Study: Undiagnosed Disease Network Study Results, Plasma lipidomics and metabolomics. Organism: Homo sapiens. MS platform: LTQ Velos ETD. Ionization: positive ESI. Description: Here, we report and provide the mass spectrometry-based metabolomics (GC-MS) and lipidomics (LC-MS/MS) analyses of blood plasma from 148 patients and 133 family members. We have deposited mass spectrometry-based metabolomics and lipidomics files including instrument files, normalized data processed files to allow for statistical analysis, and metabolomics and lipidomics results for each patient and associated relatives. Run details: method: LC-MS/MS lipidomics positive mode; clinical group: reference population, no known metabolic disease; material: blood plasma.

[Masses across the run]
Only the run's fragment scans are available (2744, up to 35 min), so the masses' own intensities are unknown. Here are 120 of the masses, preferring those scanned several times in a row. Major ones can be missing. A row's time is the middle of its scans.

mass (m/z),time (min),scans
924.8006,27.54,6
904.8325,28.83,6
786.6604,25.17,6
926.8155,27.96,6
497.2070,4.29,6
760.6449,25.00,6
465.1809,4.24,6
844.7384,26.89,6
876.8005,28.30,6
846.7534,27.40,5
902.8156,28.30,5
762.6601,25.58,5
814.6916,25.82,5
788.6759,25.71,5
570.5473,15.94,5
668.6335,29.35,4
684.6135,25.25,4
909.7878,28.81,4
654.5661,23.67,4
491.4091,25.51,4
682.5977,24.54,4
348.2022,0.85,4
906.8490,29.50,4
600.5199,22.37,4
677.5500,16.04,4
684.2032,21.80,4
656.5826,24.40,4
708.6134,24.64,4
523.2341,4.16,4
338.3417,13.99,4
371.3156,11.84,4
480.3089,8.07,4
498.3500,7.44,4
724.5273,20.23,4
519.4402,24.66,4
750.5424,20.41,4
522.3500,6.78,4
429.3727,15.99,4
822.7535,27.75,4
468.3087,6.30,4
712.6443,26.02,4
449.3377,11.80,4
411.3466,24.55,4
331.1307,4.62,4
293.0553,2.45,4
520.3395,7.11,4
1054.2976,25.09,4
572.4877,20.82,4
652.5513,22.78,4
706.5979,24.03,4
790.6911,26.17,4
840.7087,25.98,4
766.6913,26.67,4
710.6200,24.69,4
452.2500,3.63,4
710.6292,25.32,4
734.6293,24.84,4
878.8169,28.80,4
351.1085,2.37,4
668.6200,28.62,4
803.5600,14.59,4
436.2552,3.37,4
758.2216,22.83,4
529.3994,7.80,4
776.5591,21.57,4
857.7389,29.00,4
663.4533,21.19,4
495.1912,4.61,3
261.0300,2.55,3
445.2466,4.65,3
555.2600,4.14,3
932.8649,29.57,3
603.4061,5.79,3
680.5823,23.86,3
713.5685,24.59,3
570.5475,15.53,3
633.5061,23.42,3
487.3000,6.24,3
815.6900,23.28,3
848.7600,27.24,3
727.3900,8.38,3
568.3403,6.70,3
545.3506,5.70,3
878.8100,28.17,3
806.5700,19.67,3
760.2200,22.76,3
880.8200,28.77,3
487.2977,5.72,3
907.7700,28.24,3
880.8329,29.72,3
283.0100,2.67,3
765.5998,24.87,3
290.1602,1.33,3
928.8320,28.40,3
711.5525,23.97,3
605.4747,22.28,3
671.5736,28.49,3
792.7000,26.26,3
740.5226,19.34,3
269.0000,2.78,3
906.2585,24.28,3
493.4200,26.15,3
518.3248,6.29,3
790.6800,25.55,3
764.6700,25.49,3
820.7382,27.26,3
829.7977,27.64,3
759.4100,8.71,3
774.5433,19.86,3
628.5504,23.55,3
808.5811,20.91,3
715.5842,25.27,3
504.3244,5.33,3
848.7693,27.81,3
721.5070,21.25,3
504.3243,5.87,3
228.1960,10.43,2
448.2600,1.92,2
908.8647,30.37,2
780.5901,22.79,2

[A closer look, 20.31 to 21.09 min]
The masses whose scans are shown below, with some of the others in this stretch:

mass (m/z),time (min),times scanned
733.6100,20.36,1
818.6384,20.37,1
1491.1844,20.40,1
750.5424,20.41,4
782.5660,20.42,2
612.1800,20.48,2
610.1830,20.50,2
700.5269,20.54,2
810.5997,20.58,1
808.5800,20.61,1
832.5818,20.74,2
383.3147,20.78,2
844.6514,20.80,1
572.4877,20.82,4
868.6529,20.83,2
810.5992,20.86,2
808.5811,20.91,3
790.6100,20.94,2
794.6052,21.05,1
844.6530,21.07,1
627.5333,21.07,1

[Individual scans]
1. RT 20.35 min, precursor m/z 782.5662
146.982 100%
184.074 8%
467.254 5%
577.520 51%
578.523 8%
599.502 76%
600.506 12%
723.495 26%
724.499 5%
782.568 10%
Lipid PC 34:1 (C42H82NO8P, [M+Na]+); chains and positions are not fixed. Confidence 0.97.
Annotated peaks: 146.982 C2H5NaO4P+; 467.254 C23H41NaO6P+; 723.495 C39H73NaO8P+ loss of C3H9N; 782.568 C42H82NNaO8P+ precursor

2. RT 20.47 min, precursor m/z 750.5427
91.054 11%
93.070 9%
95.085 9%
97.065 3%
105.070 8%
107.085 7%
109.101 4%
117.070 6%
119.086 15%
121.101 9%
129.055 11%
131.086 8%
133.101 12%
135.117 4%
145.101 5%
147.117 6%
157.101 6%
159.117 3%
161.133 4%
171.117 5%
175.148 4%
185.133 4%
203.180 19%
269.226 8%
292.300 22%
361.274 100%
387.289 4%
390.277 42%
Composition C43H77NO7P+; not identified further. Confidence 1.00.
Annotated peaks: 91.054 C7H7+; 93.070 C7H9+; 95.085 C7H11+; 105.070 C8H9+; 107.085 C8H11+; 117.070 C9H9+; 119.086 C9H11+; 121.101 C9H13+; 129.055 C6H9O3+; 131.086 C10H11+; 133.101 C10H13+; 135.117 C10H15+; 145.101 C11H13+; 147.117 C11H15+; 157.101 C12H13+; 171.117 C13H15+; 203.180 C15H23+; 269.226 C20H29+; 292.300 C20H38N+; 361.274 C23H37O3+; 390.277 C20H41NO4P+

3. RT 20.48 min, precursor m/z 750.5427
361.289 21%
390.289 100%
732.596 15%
Likely the lipid PE 38:4 (C43H78NO8P, [M+H-H2O]+). Confidence 0.75.

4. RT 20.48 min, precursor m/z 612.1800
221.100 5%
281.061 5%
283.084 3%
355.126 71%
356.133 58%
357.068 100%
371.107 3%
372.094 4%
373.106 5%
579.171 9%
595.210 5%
Reads as siloxane background ion. This scan alone may not settle the call. Confidence 0.81.

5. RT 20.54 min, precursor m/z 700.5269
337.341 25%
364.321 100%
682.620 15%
Likely the lipid PE 34:1 (C39H76NO8P, [M+H-H2O]+). This scan alone may not settle the call. Confidence 0.73.
Annotated peaks: 364.321 C23H42NO2+

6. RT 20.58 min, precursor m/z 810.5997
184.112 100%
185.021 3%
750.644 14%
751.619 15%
Ion formula probably C46H85NO8P+. Confidence 0.82.
Annotated peaks: 184.112 C13H14N+

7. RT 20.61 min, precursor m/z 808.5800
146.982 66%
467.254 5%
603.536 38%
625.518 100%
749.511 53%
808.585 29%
Ion formula probably C44H84NNaO8P+. Confidence 0.64. Class: Glycerophospholipids.
Annotated peaks: 146.982 C2H5NaO4P+; 467.254 C23H41NaO6P+; 749.511 C41H75NaO8P+ loss of C3H9N; 808.585 C44H84NNaO8P+ precursor

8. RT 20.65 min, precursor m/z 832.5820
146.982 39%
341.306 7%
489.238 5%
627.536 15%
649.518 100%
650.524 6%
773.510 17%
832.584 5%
Tentatively the lipid PC 38:4 (C46H84NO8P, [M+Na]+). Confidence 0.50.
Annotated peaks: 146.982 C2H5NaO4P+; 341.306 C21H41O3+; 489.238 C25H39NaO6P+; 773.510 C43H75NaO8P+ loss of C3H9N; 832.584 C46H84NNaO8P+ precursor

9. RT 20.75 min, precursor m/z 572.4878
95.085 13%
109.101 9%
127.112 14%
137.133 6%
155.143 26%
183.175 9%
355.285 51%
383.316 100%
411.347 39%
Lipid: TG 30:0 (C33H62O6, [M+NH4]+).
Annotated peaks: 95.085 C7H11+; 109.101 C8H13+; 127.112 C8H15O+; 137.133 C10H17+; 155.143 C10H19O+; 183.175 C12H23O+; 355.285 C21H39O4+; 383.316 C23H43O4+; 411.347 C25H47O4+

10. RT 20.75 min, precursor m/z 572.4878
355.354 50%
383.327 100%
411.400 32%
Ion formula probably C33H66NO6+.

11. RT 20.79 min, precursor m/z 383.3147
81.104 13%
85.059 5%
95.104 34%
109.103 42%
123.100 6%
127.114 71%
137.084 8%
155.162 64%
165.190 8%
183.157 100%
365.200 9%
Composition C23H43O4+; not identified further. This scan alone may not settle the call.

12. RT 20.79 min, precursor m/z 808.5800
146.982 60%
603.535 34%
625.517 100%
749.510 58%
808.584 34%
Ion formula probably C44H84NNaO8P+. Confidence 0.64.
Annotated peaks: 146.982 C2H5NaO4P+; 749.510 C41H75NaO8P+ loss of C3H9N; 808.584 C44H84NNaO8P+ precursor

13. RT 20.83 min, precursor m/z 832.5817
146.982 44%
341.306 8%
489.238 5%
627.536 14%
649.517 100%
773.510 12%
Tentatively the lipid PC 38:4 (C46H84NO8P, [M+Na]+). Confidence 0.50.
Annotated peaks: 146.982 C2H5NaO4P+; 341.306 C21H41O3+; 489.238 C25H39NaO6P+; 773.510 C43H75NaO8P+ loss of C3H9N

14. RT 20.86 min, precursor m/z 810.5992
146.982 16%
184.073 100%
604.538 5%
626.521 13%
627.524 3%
Likely formula C46H84NO8P ([M+H]+, ion C46H85NO8P+). Confidence 0.99.
Annotated peaks: 184.073 C5H15NO4P+

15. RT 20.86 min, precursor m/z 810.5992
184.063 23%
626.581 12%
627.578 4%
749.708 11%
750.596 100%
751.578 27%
Likely formula C46H84NO8P ([M+H]+, ion C46H85NO8P+). Confidence 0.92.
Annotated peaks: 750.596 C45H83O6P+•

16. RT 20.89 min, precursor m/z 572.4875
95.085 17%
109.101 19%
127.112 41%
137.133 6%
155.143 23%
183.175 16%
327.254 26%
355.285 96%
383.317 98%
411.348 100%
triacylglycerol; TG 30:0; C33H62O6; [M+NH4]+.
Annotated peaks: 95.085 C7H11+; 109.101 C8H13+; 127.112 C8H15O+; 137.133 C10H17+; 155.143 C10H19O+; 183.175 C12H23O+; 327.254 C19H35O4+; 355.285 C21H39O4+; 383.317 C23H43O4+; 411.348 C25H47O4+

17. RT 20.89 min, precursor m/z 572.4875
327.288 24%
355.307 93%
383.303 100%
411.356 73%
Ion formula probably C33H66NO6+. Confidence 0.55.
Annotated peaks: 327.288 C20H39O3+

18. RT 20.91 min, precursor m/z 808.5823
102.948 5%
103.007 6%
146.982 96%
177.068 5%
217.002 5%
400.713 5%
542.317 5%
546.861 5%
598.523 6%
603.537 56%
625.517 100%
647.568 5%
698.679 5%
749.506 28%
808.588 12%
Ion formula probably C44H84NNaO8P+. Confidence 0.64.
Annotated peaks: 146.982 C2H5NaO4P+; 603.537 C39H71O4+; 749.506 C41H75NaO8P+ loss of C3H9N; 808.588 C44H84NNaO8P+ precursor

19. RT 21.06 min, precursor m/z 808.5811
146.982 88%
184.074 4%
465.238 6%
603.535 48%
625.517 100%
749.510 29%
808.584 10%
Ion formula probably C44H84NNaO8P+. Confidence 0.64.
Annotated peaks: 146.982 C2H5NaO4P+; 465.238 C23H39NaO6P+; 749.510 C41H75NaO8P+ loss of C3H9N; 808.584 C44H84NNaO8P+ precursor

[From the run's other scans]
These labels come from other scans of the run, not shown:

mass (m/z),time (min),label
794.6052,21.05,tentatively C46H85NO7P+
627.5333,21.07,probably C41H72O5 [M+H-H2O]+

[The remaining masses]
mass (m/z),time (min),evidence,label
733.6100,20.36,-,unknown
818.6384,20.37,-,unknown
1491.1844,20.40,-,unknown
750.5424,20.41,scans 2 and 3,"likely PE 38:4, C43H78NO8P [M+H-H2O]+"
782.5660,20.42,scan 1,"PC 34:1, C42H82NO8P [M+Na]+"
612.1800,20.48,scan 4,probably a siloxane background ion
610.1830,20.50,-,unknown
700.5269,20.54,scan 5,"likely PE 34:1, C39H76NO8P [M+H-H2O]+"
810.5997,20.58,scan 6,tentatively C46H85NO8P+
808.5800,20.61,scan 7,tentatively C44H84NNaO8P+
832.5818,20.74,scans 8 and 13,"tentatively PC 38:4, C46H84NO8P [M+Na]+"
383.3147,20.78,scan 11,probably C23H43O4+
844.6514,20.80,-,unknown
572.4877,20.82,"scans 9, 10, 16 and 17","TG 30:0, C33H62O6 [M+NH4]+"
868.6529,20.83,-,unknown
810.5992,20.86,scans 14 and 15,probably C46H84NO8P [M+H]+
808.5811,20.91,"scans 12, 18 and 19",tentatively C44H84NNaO8P+
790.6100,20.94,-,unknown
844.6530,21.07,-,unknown